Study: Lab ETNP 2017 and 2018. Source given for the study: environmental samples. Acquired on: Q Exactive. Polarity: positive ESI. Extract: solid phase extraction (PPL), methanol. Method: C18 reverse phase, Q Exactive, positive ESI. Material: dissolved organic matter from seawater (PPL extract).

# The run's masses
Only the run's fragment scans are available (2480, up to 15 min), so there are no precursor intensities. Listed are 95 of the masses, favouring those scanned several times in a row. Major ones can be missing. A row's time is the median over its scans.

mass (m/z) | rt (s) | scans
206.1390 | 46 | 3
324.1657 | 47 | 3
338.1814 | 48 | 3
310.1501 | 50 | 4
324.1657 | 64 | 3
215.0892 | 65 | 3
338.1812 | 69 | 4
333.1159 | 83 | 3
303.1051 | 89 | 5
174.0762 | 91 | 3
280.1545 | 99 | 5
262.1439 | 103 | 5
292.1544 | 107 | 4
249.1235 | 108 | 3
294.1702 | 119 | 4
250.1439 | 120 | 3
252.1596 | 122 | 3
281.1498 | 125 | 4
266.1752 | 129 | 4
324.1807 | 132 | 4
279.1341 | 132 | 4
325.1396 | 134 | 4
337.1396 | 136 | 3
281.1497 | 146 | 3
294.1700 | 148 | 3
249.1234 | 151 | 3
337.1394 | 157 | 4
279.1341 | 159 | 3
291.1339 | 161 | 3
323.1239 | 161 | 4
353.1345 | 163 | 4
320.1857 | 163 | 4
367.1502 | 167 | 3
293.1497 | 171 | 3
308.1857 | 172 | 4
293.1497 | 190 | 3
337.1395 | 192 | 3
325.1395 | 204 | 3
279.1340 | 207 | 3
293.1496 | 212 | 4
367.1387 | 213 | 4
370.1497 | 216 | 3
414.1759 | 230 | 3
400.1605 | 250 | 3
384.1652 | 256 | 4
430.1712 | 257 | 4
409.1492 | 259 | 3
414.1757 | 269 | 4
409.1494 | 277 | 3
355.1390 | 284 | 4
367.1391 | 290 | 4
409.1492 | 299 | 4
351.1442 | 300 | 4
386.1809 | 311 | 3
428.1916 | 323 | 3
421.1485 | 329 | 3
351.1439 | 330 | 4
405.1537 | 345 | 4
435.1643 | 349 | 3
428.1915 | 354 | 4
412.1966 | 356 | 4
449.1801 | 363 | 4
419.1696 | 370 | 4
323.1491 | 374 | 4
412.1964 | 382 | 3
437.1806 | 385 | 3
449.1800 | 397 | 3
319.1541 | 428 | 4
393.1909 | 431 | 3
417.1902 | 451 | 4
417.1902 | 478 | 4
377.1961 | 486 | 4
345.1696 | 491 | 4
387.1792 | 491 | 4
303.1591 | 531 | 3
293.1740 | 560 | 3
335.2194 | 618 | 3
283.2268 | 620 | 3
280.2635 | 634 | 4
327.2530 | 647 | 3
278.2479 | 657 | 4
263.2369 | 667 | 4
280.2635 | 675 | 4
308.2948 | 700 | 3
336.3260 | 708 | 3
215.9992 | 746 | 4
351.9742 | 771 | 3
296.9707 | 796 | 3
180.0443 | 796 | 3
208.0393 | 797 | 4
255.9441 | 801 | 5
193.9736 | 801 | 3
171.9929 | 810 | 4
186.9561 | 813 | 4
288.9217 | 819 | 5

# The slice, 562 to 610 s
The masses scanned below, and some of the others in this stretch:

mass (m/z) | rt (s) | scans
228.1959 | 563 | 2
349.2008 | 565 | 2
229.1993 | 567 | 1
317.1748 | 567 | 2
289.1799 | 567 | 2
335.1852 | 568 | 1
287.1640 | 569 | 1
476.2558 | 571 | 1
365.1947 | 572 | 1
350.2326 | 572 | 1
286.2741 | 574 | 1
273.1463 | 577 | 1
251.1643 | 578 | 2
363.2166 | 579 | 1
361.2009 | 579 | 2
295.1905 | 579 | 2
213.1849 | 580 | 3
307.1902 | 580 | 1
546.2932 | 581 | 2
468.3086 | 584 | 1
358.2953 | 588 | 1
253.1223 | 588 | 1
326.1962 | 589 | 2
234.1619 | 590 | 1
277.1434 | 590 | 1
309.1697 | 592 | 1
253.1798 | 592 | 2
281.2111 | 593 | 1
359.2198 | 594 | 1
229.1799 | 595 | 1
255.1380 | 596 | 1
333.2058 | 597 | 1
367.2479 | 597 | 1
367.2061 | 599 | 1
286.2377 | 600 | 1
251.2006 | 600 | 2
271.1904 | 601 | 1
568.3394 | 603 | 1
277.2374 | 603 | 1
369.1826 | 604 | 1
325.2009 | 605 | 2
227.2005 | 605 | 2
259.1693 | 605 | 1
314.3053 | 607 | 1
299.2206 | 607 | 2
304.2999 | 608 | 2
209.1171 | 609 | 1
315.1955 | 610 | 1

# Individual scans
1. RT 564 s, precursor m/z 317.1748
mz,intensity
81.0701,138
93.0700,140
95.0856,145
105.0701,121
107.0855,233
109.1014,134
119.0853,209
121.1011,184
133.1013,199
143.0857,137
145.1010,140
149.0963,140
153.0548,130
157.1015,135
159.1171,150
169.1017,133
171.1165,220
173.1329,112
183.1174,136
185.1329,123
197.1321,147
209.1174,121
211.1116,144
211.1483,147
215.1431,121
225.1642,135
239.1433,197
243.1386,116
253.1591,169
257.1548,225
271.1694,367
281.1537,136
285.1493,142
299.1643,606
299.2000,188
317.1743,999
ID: The ion is C19H25O4+. (p = 1.00).
Peak formulas, by exact mass:
81.0701: C6H9+
93.0700: C7H9+
95.0856: C7H11+
105.0701: C8H9+
107.0855: C8H11+
109.1014: C8H13+
119.0853: C9H11+
121.1011: C9H13+
133.1013: C10H13+
143.0857: C11H11+
145.1010: C11H13+
149.0963: C10H13O+
153.0548: C8H9O3+
157.1015: C12H13+
159.1171: C12H15+
169.1017: C13H13+
171.1165: C13H15+
173.1329: C13H17+
183.1174: C14H15+
185.1329: C14H17+
197.1321: C15H17+
209.1174: C12H17O3+
211.1116: C15H15O+
211.1483: C16H19+
215.1431: C15H19O+
225.1642: C17H21+
239.1433: C17H19O+
243.1386: C16H19O2+
253.1591: C18H21O+
271.1694: C18H23O2+
281.1537: C19H21O2+
285.1493: C18H21O3+
299.1643: C19H23O3+
317.1743: C19H25O4+ (precursor)

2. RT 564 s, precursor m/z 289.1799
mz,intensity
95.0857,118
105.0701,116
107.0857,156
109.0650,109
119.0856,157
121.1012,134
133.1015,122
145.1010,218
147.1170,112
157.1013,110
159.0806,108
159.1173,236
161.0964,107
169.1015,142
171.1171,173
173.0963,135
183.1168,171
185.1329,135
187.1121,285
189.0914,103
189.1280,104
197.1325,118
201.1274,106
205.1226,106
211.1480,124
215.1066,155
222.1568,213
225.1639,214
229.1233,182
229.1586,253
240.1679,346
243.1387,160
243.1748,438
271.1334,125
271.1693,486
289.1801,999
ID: The ion is C18H25O3+. (p = 0.99).
Peak formulas, by exact mass:
95.0857: C7H11+
105.0701: C8H9+
107.0857: C8H11+
109.0650: C7H9O+
119.0856: C9H11+
121.1012: C9H13+
133.1015: C10H13+
145.1010: C11H13+
147.1170: C11H15+
157.1013: C12H13+
159.0806: C11H11O+
159.1173: C12H15+
161.0964: C11H13O+
169.1015: C13H13+
171.1171: C13H15+
173.0963: C12H13O+
183.1168: C14H15+
185.1329: C14H17+
187.1121: C13H15O+
189.0914: C12H13O2+
189.1280: C13H17O+
197.1325: C15H17+
201.1274: C14H17O+
205.1226: C13H17O2+
211.1480: C16H19+
215.1066: C14H15O2+
225.1639: C17H21+
229.1233: C15H17O2+
229.1586: C16H21O+
243.1387: C16H19O2+
243.1748: C17H23O+
271.1693: C18H23O2+
289.1801: C18H25O3+ (precursor)

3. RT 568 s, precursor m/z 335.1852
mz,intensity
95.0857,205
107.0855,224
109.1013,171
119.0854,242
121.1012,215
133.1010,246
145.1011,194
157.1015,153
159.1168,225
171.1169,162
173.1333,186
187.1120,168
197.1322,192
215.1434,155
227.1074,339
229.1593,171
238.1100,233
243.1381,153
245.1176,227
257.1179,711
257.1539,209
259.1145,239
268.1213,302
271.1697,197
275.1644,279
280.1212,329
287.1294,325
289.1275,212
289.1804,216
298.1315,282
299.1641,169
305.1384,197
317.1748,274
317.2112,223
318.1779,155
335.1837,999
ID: The ion is C19H27O5+. (p = 0.99).
Peak formulas, by exact mass:
95.0857: C7H11+
107.0855: C8H11+
109.1013: C8H13+
119.0854: C9H11+
121.1012: C9H13+
133.1010: C10H13+
145.1011: C11H13+
157.1015: C12H13+
159.1168: C12H15+
171.1169: C13H15+
173.1333: C13H17+
187.1120: C13H15O+
197.1322: C15H17+
215.1434: C15H19O+
229.1593: C16H21O+
243.1381: C16H19O2+
245.1176: C15H17O3+
257.1179: C16H17O3+
257.1539: C17H21O2+
271.1697: C18H23O2+
275.1644: C17H23O3+
289.1804: C18H25O3+
299.1641: C19H23O3+
305.1384: C17H21O5+
317.1748: C19H25O4+
335.1837: C19H27O5+ (precursor)

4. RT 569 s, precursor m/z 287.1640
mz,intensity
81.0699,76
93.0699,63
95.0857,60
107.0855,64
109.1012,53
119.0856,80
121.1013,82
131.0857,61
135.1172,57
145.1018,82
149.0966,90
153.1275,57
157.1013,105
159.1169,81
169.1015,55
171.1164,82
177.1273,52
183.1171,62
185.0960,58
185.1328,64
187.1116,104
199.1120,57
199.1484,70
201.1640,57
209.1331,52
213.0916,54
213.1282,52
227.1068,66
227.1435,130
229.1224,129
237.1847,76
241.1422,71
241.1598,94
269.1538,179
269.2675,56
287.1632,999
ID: The ion is C18H23O3+. (p = 1.00).
Peak formulas, by exact mass:
81.0699: C6H9+
93.0699: C7H9+
95.0857: C7H11+
107.0855: C8H11+
109.1012: C8H13+
119.0856: C9H11+
121.1013: C9H13+
131.0857: C10H11+
135.1172: C10H15+
145.1018: C11H13+
149.0966: C10H13O+
153.1275: C10H17O+
157.1013: C12H13+
159.1169: C12H15+
169.1015: C13H13+
171.1164: C13H15+
177.1273: C12H17O+
183.1171: C14H15+
185.0960: C13H13O+
185.1328: C14H17+
187.1116: C13H15O+
199.1120: C14H15O+
199.1484: C15H19+
201.1640: C15H21+
209.1331: C16H17+
213.0916: C14H13O2+
213.1282: C15H17O+
227.1068: C15H15O2+
227.1435: C16H19O+
229.1224: C15H17O2+
241.1598: C17H21O+
269.1538: C18H21O2+
287.1632: C18H23O3+ (precursor)

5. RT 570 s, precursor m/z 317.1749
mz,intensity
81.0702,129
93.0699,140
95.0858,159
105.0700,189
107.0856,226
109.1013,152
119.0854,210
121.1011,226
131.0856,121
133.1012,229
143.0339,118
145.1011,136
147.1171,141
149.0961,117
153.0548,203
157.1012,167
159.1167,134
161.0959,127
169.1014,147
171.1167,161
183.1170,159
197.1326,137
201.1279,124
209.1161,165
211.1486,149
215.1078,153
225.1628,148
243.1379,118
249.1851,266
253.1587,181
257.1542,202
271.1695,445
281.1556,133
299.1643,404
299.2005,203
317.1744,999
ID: The ion is C19H25O4+. (p = 1.00).
Peak formulas, by exact mass:
81.0702: C6H9+
93.0699: C7H9+
95.0858: C7H11+
105.0700: C8H9+
107.0856: C8H11+
109.1013: C8H13+
119.0854: C9H11+
121.1011: C9H13+
131.0856: C10H11+
133.1012: C10H13+
143.0339: C6H7O4+
145.1011: C11H13+
147.1171: C11H15+
149.0961: C10H13O+
153.0548: C8H9O3+
157.1012: C12H13+
159.1167: C12H15+
161.0959: C11H13O+
169.1014: C13H13+
171.1167: C13H15+
183.1170: C14H15+
197.1326: C15H17+
201.1279: C14H17O+
211.1486: C16H19+
243.1379: C16H19O2+
253.1587: C18H21O+
257.1542: C17H21O2+
271.1695: C18H23O2+
299.1643: C19H23O3+
317.1744: C19H25O4+ (precursor)

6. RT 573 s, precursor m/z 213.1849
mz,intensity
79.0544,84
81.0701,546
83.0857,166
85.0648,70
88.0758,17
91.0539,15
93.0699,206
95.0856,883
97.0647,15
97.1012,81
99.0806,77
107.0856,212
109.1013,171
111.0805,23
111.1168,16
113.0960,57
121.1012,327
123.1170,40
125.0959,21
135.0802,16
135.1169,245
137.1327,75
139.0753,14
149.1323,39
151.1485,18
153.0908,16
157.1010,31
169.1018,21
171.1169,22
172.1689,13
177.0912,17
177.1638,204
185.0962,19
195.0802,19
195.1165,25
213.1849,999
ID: C13H25O2+; most likely C13H24O2 as [M+H]+. No structure assigned. (p = 0.91).
Peak formulas, by exact mass:
79.0544: C6H7+
81.0701: C6H9+
83.0857: C6H11+
85.0648: C5H9O+
93.0699: C7H9+
95.0856: C7H11+
97.1012: C7H13+
99.0806: C6H11O+
107.0856: C8H11+
109.1013: C8H13+
113.0960: C7H13O+
123.1170: C9H15+
135.1169: C10H15+
137.1327: C10H17+
149.1323: C11H17+
177.1638: C13H21+
213.1849: C13H25O2+ (precursor)

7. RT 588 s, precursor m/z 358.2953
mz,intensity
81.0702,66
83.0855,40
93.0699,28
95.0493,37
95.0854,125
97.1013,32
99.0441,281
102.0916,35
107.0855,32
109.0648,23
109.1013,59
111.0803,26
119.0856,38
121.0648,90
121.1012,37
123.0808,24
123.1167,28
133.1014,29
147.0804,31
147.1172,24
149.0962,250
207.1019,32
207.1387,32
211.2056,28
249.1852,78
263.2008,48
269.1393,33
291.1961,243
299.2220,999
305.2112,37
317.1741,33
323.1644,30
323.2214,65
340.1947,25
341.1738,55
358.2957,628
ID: Tentative composition C20H40NO4+. (p = 0.81).
Peak formulas, by exact mass:
81.0702: C6H9+
95.0854: C7H11+
99.0441: C5H7O2+
109.1013: C8H13+
121.0648: C8H9O+
149.0962: C10H13O+
263.2008: C17H27O2+
299.2220: C17H31O4+
358.2957: C20H40NO4+ (precursor)

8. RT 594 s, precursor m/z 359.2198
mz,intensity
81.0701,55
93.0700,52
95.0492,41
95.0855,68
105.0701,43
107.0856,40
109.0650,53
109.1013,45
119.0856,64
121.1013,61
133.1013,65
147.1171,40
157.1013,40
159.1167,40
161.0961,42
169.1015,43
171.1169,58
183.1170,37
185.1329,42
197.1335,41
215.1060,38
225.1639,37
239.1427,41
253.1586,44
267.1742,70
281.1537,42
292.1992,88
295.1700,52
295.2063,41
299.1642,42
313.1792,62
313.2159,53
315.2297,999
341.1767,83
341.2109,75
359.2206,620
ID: Tentative composition C20H32NaO4+. This ion alone may not settle the call. (p = 0.71).
Peak formulas, by exact mass:
81.0701: C6H9+
93.0700: C7H9+
95.0492: C6H7O+
95.0855: C7H11+
105.0701: C8H9+
107.0856: C8H11+
109.0650: C7H9O+
109.1013: C8H13+
119.0856: C9H11+
121.1013: C9H13+
133.1013: C10H13+
159.1167: C12H15+
161.0961: C11H13O+
169.1015: C13H13+
171.1169: C13H15+
185.1329: C14H17+
197.1335: C15H17+
239.1427: C17H19O+
253.1586: C18H21O+
267.1742: C19H23O+
315.2297: C19H32NaO2+
359.2206: C20H32NaO4+ (precursor)

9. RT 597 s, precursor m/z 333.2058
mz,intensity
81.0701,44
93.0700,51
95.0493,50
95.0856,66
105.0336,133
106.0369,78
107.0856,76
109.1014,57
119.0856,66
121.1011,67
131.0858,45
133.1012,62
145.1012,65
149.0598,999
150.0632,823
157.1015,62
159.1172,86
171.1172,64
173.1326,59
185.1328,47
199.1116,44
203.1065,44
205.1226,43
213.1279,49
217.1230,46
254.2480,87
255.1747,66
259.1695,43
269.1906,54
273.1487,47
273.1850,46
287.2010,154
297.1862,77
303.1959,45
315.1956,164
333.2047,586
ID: C20H29O4+; most likely C20H28O4 as [M+H]+. No structure assigned. (p = 0.85).
Peak formulas, by exact mass:
81.0701: C6H9+
93.0700: C7H9+
95.0493: C6H7O+
95.0856: C7H11+
105.0336: C7H5O+
107.0856: C8H11+
109.1014: C8H13+
119.0856: C9H11+
121.1011: C9H13+
131.0858: C10H11+
133.1012: C10H13+
145.1012: C11H13+
149.0598: C9H9O2+
157.1015: C12H13+
159.1172: C12H15+
171.1172: C13H15+
173.1326: C13H17+
185.1328: C14H17+
199.1116: C14H15O+
203.1065: C13H15O2+
205.1226: C13H17O2+
213.1279: C15H17O+
217.1230: C14H17O2+
255.1747: C18H23O+
259.1695: C17H23O2+
269.1906: C19H25O+
273.1487: C17H21O3+
273.1850: C18H25O2+
287.2010: C19H27O2+
303.1959: C19H27O3+
315.1956: C20H27O3+
333.2047: C20H29O4+ (precursor)

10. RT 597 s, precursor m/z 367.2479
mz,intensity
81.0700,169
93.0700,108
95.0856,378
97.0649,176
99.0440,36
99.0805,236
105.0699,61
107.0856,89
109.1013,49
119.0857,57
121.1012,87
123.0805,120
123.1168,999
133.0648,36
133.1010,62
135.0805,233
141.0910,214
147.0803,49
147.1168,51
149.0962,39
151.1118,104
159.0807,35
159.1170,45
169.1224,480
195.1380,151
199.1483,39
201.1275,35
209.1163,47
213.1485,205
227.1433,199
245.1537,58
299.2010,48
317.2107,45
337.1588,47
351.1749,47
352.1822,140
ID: C21H35O5+; most likely C21H34O5 as [M+H]+. No structure assigned. (p = 0.86).
Peak formulas, by exact mass:
81.0700: C6H9+
93.0700: C7H9+
95.0856: C7H11+
97.0649: C6H9O+
99.0805: C6H11O+
105.0699: C8H9+
107.0856: C8H11+
109.1013: C8H13+
119.0857: C9H11+
121.1012: C9H13+
123.0805: C8H11O+
123.1168: C9H15+
133.1010: C10H13+
135.0805: C9H11O+
141.0910: C8H13O2+
147.0803: C10H11O+
147.1168: C11H15+
151.1118: C10H15O+
159.1170: C12H15+
169.1224: C10H17O2+
195.1380: C12H19O2+
213.1485: C12H21O3+
299.2010: C20H27O2+
317.2107: C20H29O3+

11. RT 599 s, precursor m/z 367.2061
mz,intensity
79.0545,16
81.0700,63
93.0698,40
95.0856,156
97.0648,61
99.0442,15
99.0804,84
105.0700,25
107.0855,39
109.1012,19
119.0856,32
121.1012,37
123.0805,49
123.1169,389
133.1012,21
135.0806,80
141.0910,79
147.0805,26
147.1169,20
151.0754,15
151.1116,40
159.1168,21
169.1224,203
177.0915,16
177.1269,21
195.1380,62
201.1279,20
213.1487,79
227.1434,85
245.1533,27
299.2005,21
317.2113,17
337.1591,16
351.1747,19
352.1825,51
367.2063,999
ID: Small ions: 169.1224 C10H17O2+, 159.1168 C12H15+, 151.1116 C10H15O+, 147.1169 C11H15+, 141.0910 C8H13O2+, 135.0806 C9H11O+, 133.1012 C10H13+, 123.1169 C9H15+, 123.0805 C8H11O+, 121.1012 C9H13+, 119.0856 C9H11+, 107.0855 C8H11+, 105.0700 C8H9+, 99.0804 C6H11O+, 97.0648 C6H9O+, 95.0856 C7H11+, 93.0698 C7H9+, 81.0700 C6H9+. Candidate ion formulas, none certain: C19H31N2O3S+ 0.10.

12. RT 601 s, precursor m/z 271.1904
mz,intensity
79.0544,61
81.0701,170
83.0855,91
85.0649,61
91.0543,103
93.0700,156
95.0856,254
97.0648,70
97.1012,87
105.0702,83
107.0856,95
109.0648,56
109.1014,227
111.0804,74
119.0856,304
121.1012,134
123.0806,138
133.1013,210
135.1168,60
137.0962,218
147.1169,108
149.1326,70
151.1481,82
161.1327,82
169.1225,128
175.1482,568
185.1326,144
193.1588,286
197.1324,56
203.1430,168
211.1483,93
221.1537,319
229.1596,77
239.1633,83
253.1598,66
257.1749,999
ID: A weak lead: FA 14:2;O2 methyl ester, C15H26O4, [M+H]+. (p = 0.54).
Peak formulas, by exact mass:
79.0544: C6H7+
81.0701: C6H9+
83.0855: C6H11+
85.0649: C5H9O+
91.0543: C7H7+
93.0700: C7H9+
95.0856: C7H11+
97.0648: C6H9O+
97.1012: C7H13+
105.0702: C8H9+
107.0856: C8H11+
109.0648: C7H9O+
109.1014: C8H13+
111.0804: C7H11O+
119.0856: C9H11+
121.1012: C9H13+
123.0806: C8H11O+
133.1013: C10H13+
135.1168: C10H15+
137.0962: C9H13O+
147.1169: C11H15+
149.1326: C11H17+
151.1481: C11H19+
161.1327: C12H17+
169.1225: C10H17O2+
175.1482: C13H19+
185.1326: C14H17+
193.1588: C13H21O+
203.1430: C14H19O+
221.1537: C14H21O2+
257.1749: C14H25O4+

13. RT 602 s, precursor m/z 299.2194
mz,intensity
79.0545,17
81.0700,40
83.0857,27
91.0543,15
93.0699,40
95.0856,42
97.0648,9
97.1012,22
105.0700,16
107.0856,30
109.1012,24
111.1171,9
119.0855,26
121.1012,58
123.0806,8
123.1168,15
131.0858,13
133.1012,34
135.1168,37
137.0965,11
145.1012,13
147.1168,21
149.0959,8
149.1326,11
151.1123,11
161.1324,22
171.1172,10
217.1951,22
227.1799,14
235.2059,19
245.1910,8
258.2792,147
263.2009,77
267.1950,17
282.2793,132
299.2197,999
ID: C15H32NaO4+; most likely C15H32O4 as [M+Na]+. No structure assigned. This ion alone may not settle the call. (p = 0.93).
Peak formulas, by exact mass:
79.0545: C6H7+
81.0700: C6H9+
83.0857: C6H11+
91.0543: C7H7+
93.0699: C7H9+
95.0856: C7H11+
97.0648: C6H9O+
97.1012: C7H13+
105.0700: C8H9+
107.0856: C8H11+
109.1012: C8H13+
111.1171: C8H15+
119.0855: C9H11+
121.1012: C9H13+
123.0806: C8H11O+
123.1168: C9H15+
133.1012: C10H13+
135.1168: C10H15+
137.0965: C9H13O+
147.1168: C11H15+
149.1326: C11H17+
151.1123: C10H15O+
161.1324: C12H17+
299.2197: C15H32NaO4+ (precursor)

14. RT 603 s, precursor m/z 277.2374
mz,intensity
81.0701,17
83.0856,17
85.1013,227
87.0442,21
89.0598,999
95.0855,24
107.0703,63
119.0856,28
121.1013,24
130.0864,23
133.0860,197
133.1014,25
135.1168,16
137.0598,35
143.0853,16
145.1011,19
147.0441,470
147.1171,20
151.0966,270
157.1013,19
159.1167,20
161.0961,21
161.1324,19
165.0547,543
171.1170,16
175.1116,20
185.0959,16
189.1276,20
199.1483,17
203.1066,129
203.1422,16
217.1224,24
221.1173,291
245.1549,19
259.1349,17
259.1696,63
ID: [M+H]+ of C15H32O4; best candidate, uncertain: 2-[2-(2-nonoxyethoxy)ethoxy]ethanol, CCCCCCCCCOCCOCCOCCO. (p = 0.61). Likely class: Organooxygen compounds.
Peak formulas, by exact mass:
85.1013: C6H13+
107.0703: C4H11O3+
151.0966: C6H15O4+
Possible structures for C15H32O4 [M+H]+ (probability):
2-[2-(2-nonoxyethoxy)ethoxy]ethanol, CCCCCCCCCOCCOCCOCCO, p=61%
other, p=39%

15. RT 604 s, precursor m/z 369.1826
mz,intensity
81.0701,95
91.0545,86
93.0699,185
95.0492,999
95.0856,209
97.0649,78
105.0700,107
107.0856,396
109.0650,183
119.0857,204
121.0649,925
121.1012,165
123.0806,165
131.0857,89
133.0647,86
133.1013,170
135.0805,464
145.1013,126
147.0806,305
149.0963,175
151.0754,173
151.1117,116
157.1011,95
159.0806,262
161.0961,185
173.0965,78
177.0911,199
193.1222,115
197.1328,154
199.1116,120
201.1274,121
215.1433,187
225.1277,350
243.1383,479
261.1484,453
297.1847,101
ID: Candidate ion formulas, none certain: C19H30O5P+ 0.76. If right, neutral C19H29O5P, [M+H]+. Assuming C19H30O5P+: fragment formulas: 243.1383 C16H19O2+, 225.1277 C16H17O+, 215.1433 C15H19O+, 201.1274 C14H17O+, 199.1116 C14H15O+, 197.1328 C15H17+, 193.1222 C12H17O2+, 177.0911 C11H13O2+, 173.0965 C12H13O+, 161.0961 C11H13O+, 159.0806 C11H11O+, 157.1011 C12H13+, 151.1117 C10H15O+, 151.0754 C9H11O2+, 149.0963 C10H13O+, 147.0806 C10H11O+, 145.1013 C11H13+, 135.0805 C9H11O+, 133.1013 C10H13+, 133.0647 C9H9O+, 131.0857 C10H11+, 123.0806 C8H11O+, 121.1012 C9H13+, 121.0649 C8H9O+, 119.0857 C9H11+, 109.0650 C7H9O+, 107.0856 C8H11+, 105.0700 C8H9+, 97.0649 C6H9O+, 95.0856 C7H11+, 95.0492 C6H7O+, 93.0699 C7H9+, 91.0545 C7H7+, 81.0701 C6H9+.

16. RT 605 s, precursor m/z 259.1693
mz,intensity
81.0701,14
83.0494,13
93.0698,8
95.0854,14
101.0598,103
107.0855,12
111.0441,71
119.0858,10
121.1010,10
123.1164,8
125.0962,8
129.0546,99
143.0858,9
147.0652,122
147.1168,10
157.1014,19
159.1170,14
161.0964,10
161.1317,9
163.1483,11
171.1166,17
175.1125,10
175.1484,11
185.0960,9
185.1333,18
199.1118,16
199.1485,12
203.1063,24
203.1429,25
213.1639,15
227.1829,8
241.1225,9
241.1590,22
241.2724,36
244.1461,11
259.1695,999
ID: Tentative composition C17H23O2+. This spectrum alone may not be enough to confirm it. (p = 0.75).
Peak formulas, by exact mass:
81.0701: C6H9+
83.0494: C5H7O+
93.0698: C7H9+
95.0854: C7H11+
101.0598: C5H9O2+
107.0855: C8H11+
111.0441: C6H7O2+
119.0858: C9H11+
121.1010: C9H13+
123.1164: C9H15+
125.0962: C8H13O+
143.0858: C11H11+
147.1168: C11H15+
157.1014: C12H13+
159.1170: C12H15+
161.0964: C11H13O+
161.1317: C12H17+
163.1483: C12H19+
171.1166: C13H15+
175.1125: C12H15O+
175.1484: C13H19+
185.0960: C13H13O+
185.1333: C14H17+
199.1118: C14H15O+
199.1485: C15H19+
203.1063: C13H15O2+
203.1429: C14H19O+
213.1639: C16H21+
241.1590: C17H21O+
259.1695: C17H23O2+ (precursor)

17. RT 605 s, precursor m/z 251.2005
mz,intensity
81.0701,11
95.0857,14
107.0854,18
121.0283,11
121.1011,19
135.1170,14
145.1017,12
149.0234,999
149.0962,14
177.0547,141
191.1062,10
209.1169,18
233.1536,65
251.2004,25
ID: The ion is C16H27O2+. This scan alone may not settle the call. Some main peaks are unassigned, so the spectrum may be mixed.

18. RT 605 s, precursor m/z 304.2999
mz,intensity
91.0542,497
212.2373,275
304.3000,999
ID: Benzododecinium, CCCCCCCCCCCC[N+](C)(C)Cc1ccccc1 or a close isomer (C21H38N, [M]+). (p = 0.97). Likely class: Benzene and substituted derivatives.
Peak formulas, by exact mass:
91.0542: C7H7+
212.2373: C14H30N+
304.3000: C21H38N+ (precursor)

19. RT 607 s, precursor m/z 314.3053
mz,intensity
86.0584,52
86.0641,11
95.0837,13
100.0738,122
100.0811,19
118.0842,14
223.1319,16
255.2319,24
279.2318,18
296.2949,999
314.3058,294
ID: The ion is C19H40NO2+. This scan alone may not settle the call. (p = 0.97).
Peak formulas, by exact mass:
296.2949: C19H38NO+
314.3058: C19H40NO2+ (precursor)

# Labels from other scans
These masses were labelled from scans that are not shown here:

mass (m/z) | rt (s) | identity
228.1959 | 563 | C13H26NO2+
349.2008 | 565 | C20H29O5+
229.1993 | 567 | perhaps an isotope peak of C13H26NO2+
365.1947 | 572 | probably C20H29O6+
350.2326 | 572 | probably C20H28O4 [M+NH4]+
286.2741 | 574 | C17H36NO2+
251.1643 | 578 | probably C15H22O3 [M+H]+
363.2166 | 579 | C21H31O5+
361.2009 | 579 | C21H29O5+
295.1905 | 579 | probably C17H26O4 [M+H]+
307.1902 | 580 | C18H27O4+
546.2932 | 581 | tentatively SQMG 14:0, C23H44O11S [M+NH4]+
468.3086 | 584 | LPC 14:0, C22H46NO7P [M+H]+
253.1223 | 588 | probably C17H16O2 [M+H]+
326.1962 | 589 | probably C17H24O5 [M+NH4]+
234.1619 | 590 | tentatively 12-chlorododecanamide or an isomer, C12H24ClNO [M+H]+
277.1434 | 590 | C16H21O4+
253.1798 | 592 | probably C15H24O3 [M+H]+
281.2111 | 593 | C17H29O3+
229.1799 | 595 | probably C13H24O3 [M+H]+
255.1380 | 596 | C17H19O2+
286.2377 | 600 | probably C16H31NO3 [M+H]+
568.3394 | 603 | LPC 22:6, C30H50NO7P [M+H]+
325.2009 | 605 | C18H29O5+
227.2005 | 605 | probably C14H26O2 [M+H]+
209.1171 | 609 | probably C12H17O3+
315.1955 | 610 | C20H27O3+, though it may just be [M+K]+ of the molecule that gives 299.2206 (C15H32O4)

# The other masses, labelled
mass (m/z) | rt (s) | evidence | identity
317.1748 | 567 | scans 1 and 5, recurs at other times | C19H25O4+ (perhaps background, or a peak's tail)
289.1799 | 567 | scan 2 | C18H25O3+
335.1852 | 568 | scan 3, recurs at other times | C19H27O5+ (perhaps background, or a peak's tail)
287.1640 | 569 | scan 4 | C18H23O3+
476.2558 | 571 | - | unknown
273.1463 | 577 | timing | probably [M+Na]+ of the molecule that gives 251.1643 (C15H22O3)
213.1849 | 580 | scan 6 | probably C13H24O2 [M+H]+
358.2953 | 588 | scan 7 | tentatively C20H40NO4+
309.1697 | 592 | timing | probably [M+H]+ of the molecule that gives 326.1962 (C17H24O5)
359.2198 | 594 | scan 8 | tentatively C20H32NaO4+
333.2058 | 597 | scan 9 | probably C20H28O4 [M+H]+
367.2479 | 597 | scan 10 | probably C21H34O5 [M+H]+
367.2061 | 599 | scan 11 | unknown
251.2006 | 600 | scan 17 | probably C16H27O2+ (the spectrum may be mixed)
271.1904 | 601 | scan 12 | tentatively FA 14:2;O2 methyl ester, C15H26O4 [M+H]+
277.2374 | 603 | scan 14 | tentatively 2-[2-(2-nonoxyethoxy)ethoxy]ethanol, C15H32O4 [M+H]+, usually a lab contaminant
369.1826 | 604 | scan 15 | unknown
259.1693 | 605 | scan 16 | tentatively C17H23O2+
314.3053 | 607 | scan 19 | probably C19H40NO2+
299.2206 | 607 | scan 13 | probably C15H32O4 [M+Na]+
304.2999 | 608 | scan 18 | Benzododecinium or an isomer, C21H38N [M]+, usually a lab contaminant

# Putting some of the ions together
- At 578 s, 2 masses probably come from one molecule, C15H22O3: 251.1643 [M+H]+ and 273.1463 [M+Na]+.
- At 589 s, 2 masses probably come from one molecule, C17H24O5: 326.1962 [M+NH4]+ and 309.1697 [M+H]+.